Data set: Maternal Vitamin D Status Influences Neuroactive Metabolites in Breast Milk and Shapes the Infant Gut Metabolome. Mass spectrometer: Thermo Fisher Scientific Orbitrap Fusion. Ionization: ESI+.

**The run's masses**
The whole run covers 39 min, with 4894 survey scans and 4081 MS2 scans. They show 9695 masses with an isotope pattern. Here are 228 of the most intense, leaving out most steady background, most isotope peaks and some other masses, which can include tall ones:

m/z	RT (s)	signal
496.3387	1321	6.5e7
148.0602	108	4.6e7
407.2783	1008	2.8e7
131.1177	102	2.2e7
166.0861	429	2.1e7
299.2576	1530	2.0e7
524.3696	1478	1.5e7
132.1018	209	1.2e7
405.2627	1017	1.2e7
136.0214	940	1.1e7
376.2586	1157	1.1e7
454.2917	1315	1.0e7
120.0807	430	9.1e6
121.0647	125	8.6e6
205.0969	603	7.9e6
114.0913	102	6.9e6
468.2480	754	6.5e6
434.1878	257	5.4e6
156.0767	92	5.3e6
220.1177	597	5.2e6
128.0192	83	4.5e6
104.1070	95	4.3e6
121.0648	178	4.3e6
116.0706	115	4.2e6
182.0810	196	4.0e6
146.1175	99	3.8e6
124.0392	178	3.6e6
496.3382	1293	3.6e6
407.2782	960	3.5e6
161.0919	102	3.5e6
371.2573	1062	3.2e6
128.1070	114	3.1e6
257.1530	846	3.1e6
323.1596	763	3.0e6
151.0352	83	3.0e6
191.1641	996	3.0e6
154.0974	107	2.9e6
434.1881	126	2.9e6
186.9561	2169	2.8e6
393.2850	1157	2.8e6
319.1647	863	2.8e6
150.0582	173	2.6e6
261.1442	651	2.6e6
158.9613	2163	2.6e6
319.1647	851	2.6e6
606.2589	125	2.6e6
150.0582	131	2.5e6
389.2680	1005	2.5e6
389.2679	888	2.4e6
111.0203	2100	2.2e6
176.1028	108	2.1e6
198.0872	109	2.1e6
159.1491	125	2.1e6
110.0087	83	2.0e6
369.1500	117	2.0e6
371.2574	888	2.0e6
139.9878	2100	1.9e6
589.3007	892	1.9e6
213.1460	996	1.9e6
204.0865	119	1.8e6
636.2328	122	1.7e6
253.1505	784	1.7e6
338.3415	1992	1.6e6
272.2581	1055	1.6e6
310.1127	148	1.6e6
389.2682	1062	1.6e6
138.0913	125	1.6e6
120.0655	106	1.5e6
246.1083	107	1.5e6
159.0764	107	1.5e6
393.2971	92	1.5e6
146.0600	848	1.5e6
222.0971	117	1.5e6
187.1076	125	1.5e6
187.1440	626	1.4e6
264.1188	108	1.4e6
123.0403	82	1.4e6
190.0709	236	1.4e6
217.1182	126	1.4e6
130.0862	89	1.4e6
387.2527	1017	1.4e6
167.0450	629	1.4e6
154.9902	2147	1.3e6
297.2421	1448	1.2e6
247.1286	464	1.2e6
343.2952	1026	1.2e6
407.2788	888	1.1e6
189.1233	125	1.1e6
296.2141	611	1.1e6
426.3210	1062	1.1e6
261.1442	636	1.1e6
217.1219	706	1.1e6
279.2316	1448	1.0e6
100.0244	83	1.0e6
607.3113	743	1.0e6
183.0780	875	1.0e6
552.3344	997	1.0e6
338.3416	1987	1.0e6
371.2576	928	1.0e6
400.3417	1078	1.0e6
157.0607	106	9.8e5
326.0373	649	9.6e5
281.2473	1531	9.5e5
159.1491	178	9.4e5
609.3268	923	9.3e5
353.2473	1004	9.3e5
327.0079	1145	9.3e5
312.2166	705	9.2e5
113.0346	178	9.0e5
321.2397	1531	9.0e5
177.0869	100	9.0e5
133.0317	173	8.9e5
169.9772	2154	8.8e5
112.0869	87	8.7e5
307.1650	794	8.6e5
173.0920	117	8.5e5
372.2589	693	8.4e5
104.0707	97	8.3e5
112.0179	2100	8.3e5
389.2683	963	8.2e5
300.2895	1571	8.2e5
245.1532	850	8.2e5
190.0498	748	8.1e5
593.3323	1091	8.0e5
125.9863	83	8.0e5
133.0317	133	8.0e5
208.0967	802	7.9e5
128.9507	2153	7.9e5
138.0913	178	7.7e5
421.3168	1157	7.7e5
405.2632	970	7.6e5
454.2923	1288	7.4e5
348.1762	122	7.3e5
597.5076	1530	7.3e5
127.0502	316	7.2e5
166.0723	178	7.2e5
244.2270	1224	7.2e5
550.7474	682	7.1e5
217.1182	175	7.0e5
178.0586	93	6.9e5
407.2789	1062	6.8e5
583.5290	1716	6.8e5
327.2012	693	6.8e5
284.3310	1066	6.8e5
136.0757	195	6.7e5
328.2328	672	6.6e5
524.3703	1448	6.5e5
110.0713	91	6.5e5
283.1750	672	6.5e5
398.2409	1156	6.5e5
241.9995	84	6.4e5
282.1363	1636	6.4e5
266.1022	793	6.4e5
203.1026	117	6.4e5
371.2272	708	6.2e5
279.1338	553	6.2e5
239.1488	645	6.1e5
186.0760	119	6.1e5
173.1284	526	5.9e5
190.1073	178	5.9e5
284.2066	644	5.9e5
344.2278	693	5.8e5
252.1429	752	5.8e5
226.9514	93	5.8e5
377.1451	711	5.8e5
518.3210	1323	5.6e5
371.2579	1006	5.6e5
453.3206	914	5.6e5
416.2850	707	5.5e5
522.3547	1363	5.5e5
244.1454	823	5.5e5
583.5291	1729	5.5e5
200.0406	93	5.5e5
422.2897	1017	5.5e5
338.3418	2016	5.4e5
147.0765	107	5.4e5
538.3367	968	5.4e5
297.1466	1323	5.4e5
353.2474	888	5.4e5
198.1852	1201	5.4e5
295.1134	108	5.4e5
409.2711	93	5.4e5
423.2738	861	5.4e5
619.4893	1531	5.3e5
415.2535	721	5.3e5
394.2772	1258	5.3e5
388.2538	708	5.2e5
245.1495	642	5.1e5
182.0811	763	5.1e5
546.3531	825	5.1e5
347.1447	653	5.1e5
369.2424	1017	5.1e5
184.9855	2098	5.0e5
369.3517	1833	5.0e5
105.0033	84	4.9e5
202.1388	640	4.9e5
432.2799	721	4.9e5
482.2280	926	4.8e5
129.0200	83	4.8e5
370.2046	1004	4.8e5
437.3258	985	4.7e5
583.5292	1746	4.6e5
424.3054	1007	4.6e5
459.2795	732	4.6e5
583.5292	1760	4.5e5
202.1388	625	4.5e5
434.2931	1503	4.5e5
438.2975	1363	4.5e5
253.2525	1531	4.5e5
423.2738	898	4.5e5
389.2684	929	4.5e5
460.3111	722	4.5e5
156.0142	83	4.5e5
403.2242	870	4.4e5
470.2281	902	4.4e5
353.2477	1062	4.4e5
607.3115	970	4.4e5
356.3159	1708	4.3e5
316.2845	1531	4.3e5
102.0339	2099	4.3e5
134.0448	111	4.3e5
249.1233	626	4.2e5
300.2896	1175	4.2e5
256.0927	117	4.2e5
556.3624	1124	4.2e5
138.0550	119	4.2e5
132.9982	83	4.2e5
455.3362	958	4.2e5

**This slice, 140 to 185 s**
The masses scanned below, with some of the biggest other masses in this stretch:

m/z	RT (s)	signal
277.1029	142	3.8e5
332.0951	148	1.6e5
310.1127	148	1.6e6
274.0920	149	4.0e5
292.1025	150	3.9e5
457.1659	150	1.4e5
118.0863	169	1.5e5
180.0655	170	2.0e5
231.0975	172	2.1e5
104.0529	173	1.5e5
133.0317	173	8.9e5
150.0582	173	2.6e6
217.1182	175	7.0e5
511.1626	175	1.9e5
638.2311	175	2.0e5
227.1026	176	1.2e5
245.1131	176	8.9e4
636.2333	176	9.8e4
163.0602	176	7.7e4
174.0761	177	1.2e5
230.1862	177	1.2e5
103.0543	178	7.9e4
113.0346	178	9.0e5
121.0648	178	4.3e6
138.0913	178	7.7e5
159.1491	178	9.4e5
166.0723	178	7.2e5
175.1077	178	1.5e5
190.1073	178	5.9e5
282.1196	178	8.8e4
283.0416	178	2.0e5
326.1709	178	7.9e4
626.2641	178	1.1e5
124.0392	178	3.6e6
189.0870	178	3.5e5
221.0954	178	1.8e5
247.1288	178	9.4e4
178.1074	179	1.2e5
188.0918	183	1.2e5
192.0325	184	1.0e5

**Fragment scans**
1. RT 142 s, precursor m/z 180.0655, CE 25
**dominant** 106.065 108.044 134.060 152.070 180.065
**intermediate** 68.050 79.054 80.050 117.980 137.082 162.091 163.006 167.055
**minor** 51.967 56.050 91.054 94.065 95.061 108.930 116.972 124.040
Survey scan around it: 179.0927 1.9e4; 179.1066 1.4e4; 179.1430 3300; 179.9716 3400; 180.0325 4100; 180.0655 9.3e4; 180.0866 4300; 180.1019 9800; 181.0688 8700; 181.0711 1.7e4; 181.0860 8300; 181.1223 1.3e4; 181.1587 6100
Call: Ion formula C9H10NO3+; adduct and structure open. Estimated probability 1.00.
Possible structures (probability):
2-[2-formyl-5-(hydroxymethyl)pyrrol-1-yl]propanoic acid, CC(C(=O)O)n1c(C=O)ccc1CO as [M+H-H2O]+ (in silico) (13%)
CC1C(=O)OCc2ccc(C=O)n21 as [M+H]+ (11%)
other (76%)
Fragment ions:
m/z 180.065 C9H10NO3+ (precursor)
m/z 152.070 C8H10NO2+ loss of CO
m/z 134.060 C8H8NO+ loss of CH2O2
m/z 124.040 C6H6NO2+ loss of C3H4O
m/z 108.044 C6H6NO+ loss of C3H4O2
m/z 106.065 C7H8N+ loss of C2H2O3
m/z 80.050 C5H6N+ loss of C4H4O3
m/z 79.054 C6H7+ loss of C3H3NO3
m/z 68.050 C4H6N+ loss of C5H4O3
m/z 56.050 C3H6N+ loss of C6H4O3

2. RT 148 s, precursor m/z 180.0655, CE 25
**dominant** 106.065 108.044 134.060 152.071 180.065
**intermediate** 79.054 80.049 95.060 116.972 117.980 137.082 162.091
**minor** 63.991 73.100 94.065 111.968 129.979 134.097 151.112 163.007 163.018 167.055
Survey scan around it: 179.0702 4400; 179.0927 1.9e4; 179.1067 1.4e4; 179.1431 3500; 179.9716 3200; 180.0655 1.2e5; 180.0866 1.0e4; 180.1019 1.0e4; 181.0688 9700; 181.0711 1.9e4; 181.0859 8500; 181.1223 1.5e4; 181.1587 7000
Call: Ion formula C9H10NO3+; adduct and structure open. Estimated probability 1.00.
Possible structures (probability):
2-[2-formyl-5-(hydroxymethyl)pyrrol-1-yl]propanoic acid, CC(C(=O)O)n1c(C=O)ccc1CO as [M+H-H2O]+ (in silico) (13%)
CC1C(=O)OCc2ccc(C=O)n21 as [M+H]+ (11%)
other (76%)
Fragment ions:
m/z 180.065 C9H10NO3+ (precursor)
m/z 152.071 C8H10NO2+ loss of CO
m/z 134.060 C8H8NO+ loss of CH2O2
m/z 108.044 C6H6NO+ loss of C3H4O2
m/z 106.065 C7H8N+ loss of C2H2O3
m/z 94.065 C6H8N+ loss of C3H2O3
m/z 80.049 C5H6N+ loss of C4H4O3
m/z 79.054 C6H7+ loss of C3H3NO3

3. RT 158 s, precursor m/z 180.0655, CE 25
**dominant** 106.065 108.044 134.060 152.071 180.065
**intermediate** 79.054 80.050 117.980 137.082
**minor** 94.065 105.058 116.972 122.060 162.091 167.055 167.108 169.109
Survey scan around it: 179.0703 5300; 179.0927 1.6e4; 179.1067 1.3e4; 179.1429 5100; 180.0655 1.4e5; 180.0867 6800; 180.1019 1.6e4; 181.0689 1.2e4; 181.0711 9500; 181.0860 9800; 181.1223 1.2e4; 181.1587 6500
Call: Ion formula C9H10NO3+; adduct and structure open. Estimated probability 1.00.
Possible structures (probability):
2-[2-formyl-5-(hydroxymethyl)pyrrol-1-yl]propanoic acid, CC(C(=O)O)n1c(C=O)ccc1CO as [M+H-H2O]+ (in silico) (13%)
CC1C(=O)OCc2ccc(C=O)n21 as [M+H]+ (11%)
other (76%)
Fragment ions:
m/z 180.065 C9H10NO3+ (precursor)
m/z 152.071 C8H10NO2+ loss of CO
m/z 134.060 C8H8NO+ loss of CH2O2
m/z 108.044 C6H6NO+ loss of C3H4O2
m/z 106.065 C7H8N+ loss of C2H2O3
m/z 80.050 C5H6N+ loss of C4H4O3
m/z 79.054 C6H7+ loss of C3H3NO3

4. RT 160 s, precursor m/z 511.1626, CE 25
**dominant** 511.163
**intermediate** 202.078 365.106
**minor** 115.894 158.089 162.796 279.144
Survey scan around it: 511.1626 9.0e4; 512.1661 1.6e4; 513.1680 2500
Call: Best ion formula, uncertain: C18H32NaO15+. Estimated probability 0.77. Likely class: Organooxygen compounds.
Possible structures for C18H32O15 [M+Na]+ (probability):
CC1OC(OC2C(CO)OC(OCC3OC(O)C(O)C(O)C3O)C(O)C2O)C(O)C(O)C1O (9%)
beta-Fucp-(1->4)-[beta-Glcp-(1->3)]-Galp, CC1OC(OC2C(CO)OC(O)C(O)C2OC2OC(CO)C(O)C(O)C2O)C(O)C(O)C1O (4%)
CC1OC(OC2C(O)C(CO)OC(O)C2OC2OC(CO)C(O)C(O)C2O)C(O)C(O)C1O (3%)
Glycan B-Trisaccharide, CC1OC(OC2C(O)OC(CO)C(O)C2OC2OC(CO)C(O)C(O)C2O)C(O)C(O)C1O (3%)
other (81%)
Fragment ions:
m/z 511.163 C18H32NaO15+ (precursor)
m/z 365.106 C12H22NaO11+ loss of C6H10O4
m/z 279.144 C12H23O7+

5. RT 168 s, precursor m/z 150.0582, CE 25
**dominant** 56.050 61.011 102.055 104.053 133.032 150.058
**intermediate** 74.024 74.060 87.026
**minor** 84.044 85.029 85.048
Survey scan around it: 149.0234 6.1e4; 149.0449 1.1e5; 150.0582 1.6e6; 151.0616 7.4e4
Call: Putatively Methionine (C5H11NO2S, [M+H]+): CSCCC(N)C(=O)O. Class: Organic acids and derivatives / Carboxylic acids and derivatives.
Fragment ions:
m/z 150.058 C5H12NO2S+ (precursor)
m/z 133.032 C5H9O2S+ loss of NH3
m/z 104.053 C4H10NS+ loss of CH2O2
m/z 102.055 C4H8NO2+ loss of CH4S
m/z 87.026 C4H7S+ loss of CH5NO2
m/z 85.029 C4H5O2+
m/z 84.044 C4H6NO+
m/z 74.060 C3H8NO+ loss of C2H4OS
m/z 74.024 C2H4NO2+ loss of C3H8S
m/z 61.011 C2H5S+ loss of C3H7NO2
m/z 56.050 C3H6N+ loss of C2H6O2S

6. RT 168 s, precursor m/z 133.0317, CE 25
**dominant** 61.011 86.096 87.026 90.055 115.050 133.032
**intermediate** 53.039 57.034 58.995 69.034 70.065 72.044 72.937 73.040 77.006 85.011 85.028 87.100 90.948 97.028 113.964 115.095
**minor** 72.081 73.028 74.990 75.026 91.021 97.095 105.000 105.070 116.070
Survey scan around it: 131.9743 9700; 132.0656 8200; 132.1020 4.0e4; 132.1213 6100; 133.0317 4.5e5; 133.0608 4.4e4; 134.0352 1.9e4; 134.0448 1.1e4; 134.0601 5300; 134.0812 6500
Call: Appears at about the same time as scan 5, and the two masses fit one molecule, C5H11NO2S, as [M+H]+ there and [M+H-NH3]+ here. Going by this scan only: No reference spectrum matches. No confident formula. Neutral losses: CH2O2 to 87.026. Low-mass fragments fit 85.028 C4H5O2+, 73.040 C2H5N2O+, 72.044 C3H6NO+, 69.034 C4H5O+, 57.034 C3H5O+, 53.039 C4H5+.

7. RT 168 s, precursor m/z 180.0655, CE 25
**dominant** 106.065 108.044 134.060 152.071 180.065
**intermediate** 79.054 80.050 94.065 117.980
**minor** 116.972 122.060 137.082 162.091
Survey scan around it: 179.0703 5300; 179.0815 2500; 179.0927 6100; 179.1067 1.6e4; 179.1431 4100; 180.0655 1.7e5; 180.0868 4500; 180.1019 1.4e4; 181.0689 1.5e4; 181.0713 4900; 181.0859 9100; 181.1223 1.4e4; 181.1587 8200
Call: Ion formula C9H10NO3+; adduct and structure open. Estimated probability 1.00.
Possible structures (probability):
2-[2-formyl-5-(hydroxymethyl)pyrrol-1-yl]propanoic acid, CC(C(=O)O)n1c(C=O)ccc1CO as [M+H-H2O]+ (in silico) (17%)
CC1C(=O)OCc2ccc(C=O)n21 as [M+H]+ (4%)
other (79%)
Fragment ions:
m/z 180.065 C9H10NO3+ (precursor)
m/z 152.071 C8H10NO2+ loss of CO
m/z 134.060 C8H8NO+ loss of CH2O2
m/z 108.044 C6H6NO+ loss of C3H4O2
m/z 106.065 C7H8N+ loss of C2H2O3
m/z 94.065 C6H8N+ loss of C3H2O3
m/z 80.050 C5H6N+ loss of C4H4O3
m/z 79.054 C6H7+ loss of C3H3NO3

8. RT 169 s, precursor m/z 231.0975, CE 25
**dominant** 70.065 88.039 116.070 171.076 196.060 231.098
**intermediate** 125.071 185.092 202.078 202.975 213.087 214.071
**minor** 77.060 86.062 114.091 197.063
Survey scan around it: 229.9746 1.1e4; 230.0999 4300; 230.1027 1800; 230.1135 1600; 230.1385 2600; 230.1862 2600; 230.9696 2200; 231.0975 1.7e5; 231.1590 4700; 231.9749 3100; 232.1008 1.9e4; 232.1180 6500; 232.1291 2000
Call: Likely Aspartyl-proline, NC(CC(=O)O)C(=O)N1CCCC1C(=O)O or a close isomer (C9H14N2O5, [M+H]+). Estimated probability 0.71. Likely class: Carboxylic acids and derivatives.
Fragment ions:
m/z 231.098 C9H15N2O5+ (precursor)
m/z 214.071 C9H12NO5+ loss of NH3
m/z 213.087 C9H13N2O4+ loss of H2O
m/z 196.060 C9H10NO4+ loss of H2O + NH3
m/z 185.092 C8H13N2O3+ loss of CH2O2
m/z 171.076 C7H11N2O3+ loss of C2H4O2
m/z 125.071 C6H9N2O+ loss of C3H6O4
m/z 116.070 C5H10NO2+ loss of C4H5NO3
m/z 88.039 C3H6NO2+ loss of C6H9NO3
m/z 70.065 C4H8N+ loss of C5H7NO5

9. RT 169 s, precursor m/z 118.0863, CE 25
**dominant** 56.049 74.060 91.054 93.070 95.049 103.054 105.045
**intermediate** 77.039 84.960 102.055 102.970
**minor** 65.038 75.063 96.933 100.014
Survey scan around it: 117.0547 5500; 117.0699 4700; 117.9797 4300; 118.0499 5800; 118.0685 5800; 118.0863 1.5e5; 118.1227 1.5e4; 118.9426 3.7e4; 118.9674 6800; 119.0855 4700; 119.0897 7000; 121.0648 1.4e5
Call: Ion formula C5H12NO2+; adduct and structure open. Some main peaks are unassigned, so the spectrum may be mixed.

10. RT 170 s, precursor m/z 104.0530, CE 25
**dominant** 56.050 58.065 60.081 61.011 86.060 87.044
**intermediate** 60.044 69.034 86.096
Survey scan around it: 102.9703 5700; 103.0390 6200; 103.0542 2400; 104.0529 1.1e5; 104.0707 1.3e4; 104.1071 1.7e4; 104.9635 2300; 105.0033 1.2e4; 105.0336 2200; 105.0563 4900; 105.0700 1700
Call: Elutes with scan 5, whose fragments include this mass, so it may be a piece broken off in the ion source. Going by this scan only: Ion formula C4H10NS+; adduct and structure open. Possibly formed in the source. Estimated probability 1.00.
Fragment ions:
m/z 61.011 C2H5S+ loss of C2H5N
m/z 60.081 C3H10N+ loss of CS
m/z 58.065 C3H8N+ loss of CH2S
m/z 56.050 C3H6N+ loss of CH4S

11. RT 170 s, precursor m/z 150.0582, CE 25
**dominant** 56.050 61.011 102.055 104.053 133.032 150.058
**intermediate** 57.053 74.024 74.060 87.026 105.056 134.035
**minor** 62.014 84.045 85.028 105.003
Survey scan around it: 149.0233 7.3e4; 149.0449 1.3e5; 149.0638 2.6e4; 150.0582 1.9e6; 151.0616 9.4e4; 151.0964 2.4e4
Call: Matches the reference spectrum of Methionine. Formula C5H11NO2S, ion [M+H]+, structure CSCCC(N)C(=O)O. Belongs to Carboxylic acids and derivatives.
Fragment ions:
m/z 150.058 C5H12NO2S+ (precursor)
m/z 133.032 C5H9O2S+ loss of NH3
m/z 104.053 C4H10NS+ loss of CH2O2
m/z 102.055 C4H8NO2+ loss of CH4S
m/z 87.026 C4H7S+ loss of CH5NO2
m/z 85.028 C4H5O2+
m/z 84.045 C4H6NO+
m/z 74.060 C3H8NO+ loss of C2H4OS
m/z 74.024 C2H4NO2+ loss of C3H8S
m/z 61.011 C2H5S+ loss of C3H7NO2
m/z 56.050 C3H6N+ loss of C2H6O2S

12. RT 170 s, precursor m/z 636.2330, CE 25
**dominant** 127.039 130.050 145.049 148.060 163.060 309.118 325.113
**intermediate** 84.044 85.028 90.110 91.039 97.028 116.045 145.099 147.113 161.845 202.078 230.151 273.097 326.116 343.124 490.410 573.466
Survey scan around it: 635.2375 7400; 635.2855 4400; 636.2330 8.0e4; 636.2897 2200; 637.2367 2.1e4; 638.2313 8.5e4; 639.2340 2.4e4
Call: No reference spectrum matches. No confident formula. Low-mass fragments fit 163.060 C6H11O5+, 148.060 C5H10NO4+, 147.113 C6H15N2O2+, 145.049 C6H9O4+, 130.050 C5H8NO3+, 127.039 C6H7O3+, 97.028 C5H5O2+, 91.039 C3H7O3+, 85.028 C4H5O2+, 84.044 C4H6NO+. Possible markers: 163.060 (hexose oxonium).

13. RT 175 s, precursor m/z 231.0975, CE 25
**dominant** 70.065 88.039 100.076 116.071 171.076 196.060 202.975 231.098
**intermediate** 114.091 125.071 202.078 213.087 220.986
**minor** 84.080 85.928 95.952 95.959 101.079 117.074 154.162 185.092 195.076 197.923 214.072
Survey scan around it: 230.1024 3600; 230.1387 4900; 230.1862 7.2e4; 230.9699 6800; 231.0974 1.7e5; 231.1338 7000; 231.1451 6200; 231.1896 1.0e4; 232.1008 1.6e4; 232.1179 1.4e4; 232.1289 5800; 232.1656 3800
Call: Tentatively Aspartyl-proline, NC(CC(=O)O)C(=O)N1CCCC1C(=O)O or a related isomer (C9H14N2O5, [M+H]+). Estimated probability 0.51. Likely class: Carboxylic acids and derivatives.
Possible structures for C9H14N2O5 [M+H]+ (probability):
Aspartyl-proline, NC(CC(=O)O)C(=O)N1CCCC1C(=O)O (38%)
other (62%)
Fragment ions:
m/z 231.098 C9H15N2O5+ (precursor)
m/z 213.087 C9H13N2O4+ loss of H2O
m/z 196.060 C9H10NO4+ loss of H2O + NH3
m/z 195.076 C9H11N2O3+ loss of 2 H2O
m/z 171.076 C7H11N2O3+ loss of C2H4O2
m/z 125.071 C6H9N2O+ loss of C3H6O4
m/z 116.071 C5H10NO2+ loss of C4H5NO3
m/z 114.091 C6H12NO+ loss of C3H3NO4
m/z 100.076 C5H10NO+ loss of C4H5NO4
m/z 88.039 C3H6NO2+ loss of C6H9NO3
m/z 70.065 C4H8N+ loss of C5H7NO5

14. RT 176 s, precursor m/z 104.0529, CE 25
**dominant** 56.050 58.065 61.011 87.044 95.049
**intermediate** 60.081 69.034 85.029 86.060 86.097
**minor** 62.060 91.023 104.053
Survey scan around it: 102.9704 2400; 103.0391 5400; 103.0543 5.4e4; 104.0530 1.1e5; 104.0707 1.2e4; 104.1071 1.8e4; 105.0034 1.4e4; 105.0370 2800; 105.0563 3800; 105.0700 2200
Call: Appears at about the same time as scan 5, whose fragments include this mass, so it may be a piece formed before the scan. Without that clue: Ion formula C4H10NS+; adduct and structure open. Possibly formed in the source. Estimated probability 0.98.
Fragment ions:
m/z 104.053 C4H10NS+ (precursor)
m/z 61.011 C2H5S+ loss of C2H5N
m/z 60.081 C3H10N+ loss of CS
m/z 58.065 C3H8N+ loss of CH2S
m/z 56.050 C3H6N+ loss of CH4S

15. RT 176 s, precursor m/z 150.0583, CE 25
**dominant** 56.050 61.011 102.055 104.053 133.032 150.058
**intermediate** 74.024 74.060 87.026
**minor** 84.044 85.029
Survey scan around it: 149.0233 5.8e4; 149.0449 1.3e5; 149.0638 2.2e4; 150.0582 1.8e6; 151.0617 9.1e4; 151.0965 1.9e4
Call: Level 2: Methionine | C5H11NO2S | [M+H]+ | CSCCC(N)C(=O)O. Compound class: Organic acids and derivatives > Carboxylic acids and derivatives.
Fragment ions:
m/z 150.058 C5H12NO2S+ (precursor)
m/z 133.032 C5H9O2S+ loss of NH3
m/z 104.053 C4H10NS+ loss of CH2O2
m/z 102.055 C4H8NO2+ loss of CH4S
m/z 87.026 C4H7S+ loss of CH5NO2
m/z 85.029 C4H5O2+
m/z 84.044 C4H6NO+
m/z 74.060 C3H8NO+ loss of C2H4OS
m/z 74.024 C2H4NO2+ loss of C3H8S
m/z 61.011 C2H5S+ loss of C3H7NO2
m/z 56.050 C3H6N+ loss of C2H6O2S

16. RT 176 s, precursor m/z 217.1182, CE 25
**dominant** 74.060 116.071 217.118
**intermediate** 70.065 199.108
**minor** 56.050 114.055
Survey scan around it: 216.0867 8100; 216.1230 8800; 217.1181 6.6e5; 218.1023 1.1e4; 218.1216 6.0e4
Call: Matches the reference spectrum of H-thr-pro-oh. Formula C9H16N2O4, ion [M+H]+, structure C(=O)(O)C1CCCN1C(=O)C(N)C(C)O. (Organic acids and derivatives > Carboxylic acids and derivatives).
Fragment ions:
m/z 217.118 C9H17N2O4+ (precursor)
m/z 199.108 C9H15N2O3+ loss of H2O
m/z 116.071 C5H10NO2+ from *N1CCCC1C(=O)O
m/z 114.055 C5H8NO2+ from *N1CCCC1C(=O)O
m/z 74.060 C3H8NO+ loss of C6H9NO3
m/z 70.065 C4H8N+ pyrrolinium (proline/pyrrolidine immonium)
m/z 56.050 C3H6N+ loss of C6H11NO4

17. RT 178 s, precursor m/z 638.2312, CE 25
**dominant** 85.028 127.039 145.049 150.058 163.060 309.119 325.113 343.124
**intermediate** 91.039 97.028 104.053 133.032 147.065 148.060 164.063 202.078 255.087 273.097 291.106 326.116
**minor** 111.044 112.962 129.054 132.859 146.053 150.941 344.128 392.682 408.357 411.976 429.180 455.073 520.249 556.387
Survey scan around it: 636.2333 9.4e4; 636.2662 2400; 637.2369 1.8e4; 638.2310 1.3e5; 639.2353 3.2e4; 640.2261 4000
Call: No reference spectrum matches. No confident formula. Low-mass fragments fit 163.060 C6H11O5+, 147.065 C6H11O4+, 145.049 C6H9O4+, 127.039 C6H7O3+, 97.028 C5H5O2+, 91.039 C3H7O3+, 85.028 C4H5O2+. Possible markers: 163.060 (hexose oxonium).

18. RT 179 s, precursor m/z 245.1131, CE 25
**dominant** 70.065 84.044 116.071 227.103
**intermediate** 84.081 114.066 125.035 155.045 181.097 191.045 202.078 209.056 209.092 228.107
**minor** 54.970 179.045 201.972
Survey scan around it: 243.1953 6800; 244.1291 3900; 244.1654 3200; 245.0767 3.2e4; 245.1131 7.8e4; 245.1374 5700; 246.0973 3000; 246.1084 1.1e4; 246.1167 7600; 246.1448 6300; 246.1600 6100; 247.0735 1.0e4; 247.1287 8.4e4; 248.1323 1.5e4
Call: Likely formula C10H16N2O5 ([M+H]+, ion C10H17N2O5+). Estimated probability 0.97. Likely class: Carboxylic acids and derivatives.
Possible structures for C10H16N2O5 [M+H]+ (probability):
Glu-Pro, NC(CCC(=O)O)C(=O)N1CCCC1C(=O)O (39%)
other (61%)
Fragment ions:
m/z 227.103 C10H15N2O4+ loss of H2O
m/z 209.092 C10H13N2O3+ loss of 2 H2O
m/z 181.097 C9H13N2O2+ loss of CH2O2 + H2O
m/z 155.045 C6H7N2O3+ loss of C4H10O2
m/z 125.035 C5H5N2O2+ loss of C5H12O3
m/z 116.071 C5H10NO2+ loss of C5H7NO3
m/z 84.081 C5H10N+ loss of C5H7NO5
m/z 84.044 C4H6NO+ loss of C6H11NO4
m/z 70.065 C4H8N+ loss of C6H9NO5

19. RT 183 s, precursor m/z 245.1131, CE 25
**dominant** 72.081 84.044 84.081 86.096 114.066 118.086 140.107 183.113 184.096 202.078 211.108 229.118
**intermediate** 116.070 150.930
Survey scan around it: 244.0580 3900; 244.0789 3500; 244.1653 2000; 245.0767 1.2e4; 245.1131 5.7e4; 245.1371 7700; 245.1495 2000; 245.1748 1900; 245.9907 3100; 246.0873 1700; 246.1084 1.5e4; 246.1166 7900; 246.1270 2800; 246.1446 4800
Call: Best ion formula, uncertain: C10H17N2O5+. Estimated probability 0.76.
Fragment ions:
m/z 184.096 C9H14NO3+ loss of CH3NO2
m/z 183.113 C9H15N2O2+ loss of CH2O3
m/z 140.107 C8H14NO+ loss of C2H3NO4
m/z 118.086 C5H12NO2+ loss of C5H5NO3
m/z 116.070 C5H10NO2+ loss of C5H7NO3
m/z 86.096 C5H12N+ loss of C5H5NO5
m/z 84.081 C5H10N+ loss of C5H7NO5
m/z 84.044 C4H6NO+ loss of C6H11NO4
m/z 72.081 C4H10N+ loss of C6H7NO5

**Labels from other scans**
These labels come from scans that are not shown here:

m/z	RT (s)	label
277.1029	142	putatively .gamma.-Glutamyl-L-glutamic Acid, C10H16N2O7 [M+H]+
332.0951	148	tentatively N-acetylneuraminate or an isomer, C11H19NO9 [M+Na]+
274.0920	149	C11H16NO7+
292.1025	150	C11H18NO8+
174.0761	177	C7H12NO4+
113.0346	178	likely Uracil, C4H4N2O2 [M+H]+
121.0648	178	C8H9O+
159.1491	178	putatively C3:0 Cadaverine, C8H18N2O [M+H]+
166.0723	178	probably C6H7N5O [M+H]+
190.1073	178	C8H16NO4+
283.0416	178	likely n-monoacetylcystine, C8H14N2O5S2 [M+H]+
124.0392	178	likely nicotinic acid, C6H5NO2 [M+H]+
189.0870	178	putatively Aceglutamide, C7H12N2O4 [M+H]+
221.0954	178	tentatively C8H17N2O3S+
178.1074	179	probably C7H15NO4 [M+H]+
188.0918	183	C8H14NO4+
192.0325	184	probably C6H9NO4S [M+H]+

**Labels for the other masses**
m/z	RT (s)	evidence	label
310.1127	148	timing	probably [M+H]+ of the molecule that gives 332.0951 (tentatively N-acetylneuraminate or an isomer)
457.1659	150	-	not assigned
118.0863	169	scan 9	probably C5H12NO2+ (the spectrum may be mixed)
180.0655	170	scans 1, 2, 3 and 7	C9H10NO3+
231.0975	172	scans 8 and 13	likely Aspartyl-proline or an isomer, C9H14N2O5 [M+H]+
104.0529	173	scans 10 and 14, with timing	C4H10NS+, probably an in-source fragment of the molecule that gives 150.0582 (putatively Methionine)
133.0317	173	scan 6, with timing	probably [M+H-NH3]+ of the molecule that gives 150.0582 (putatively Methionine)
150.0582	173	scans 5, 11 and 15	putatively Methionine, C5H11NO2S [M+H]+
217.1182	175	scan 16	putatively H-thr-pro-oh, C9H16N2O4 [M+H]+
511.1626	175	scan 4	tentatively C18H32NaO15+
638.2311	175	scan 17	not assigned
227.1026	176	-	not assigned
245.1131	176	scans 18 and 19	probably C10H16N2O5 [M+H]+
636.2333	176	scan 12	not assigned
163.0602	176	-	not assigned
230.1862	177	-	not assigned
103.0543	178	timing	probably [M+H-H2O]+ of the molecule that gives 121.0648 (C8H8O)
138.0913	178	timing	probably [M+NH4]+ of the molecule that gives 121.0648 (C8H8O)
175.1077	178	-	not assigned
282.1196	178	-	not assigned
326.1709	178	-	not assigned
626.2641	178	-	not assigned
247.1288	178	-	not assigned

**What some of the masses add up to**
- At 148 s, 2 masses probably come from one molecule, tentatively N-acetylneuraminate or an isomer (C11H19NO9): 332.0951 [M+Na]+ and 310.1127 [M+H]+.
- At 173 s, 3 masses probably come from one molecule, putatively Methionine (C5H11NO2S): 150.0582 [M+H]+, 133.0317 [M+H-NH3]+ and 104.0529 fragment.
- At 178 s, 3 masses probably come from one molecule, C8H8O: 121.0648 [M+H]+, 138.0913 [M+NH4]+ and 103.0543 [M+H-H2O]+.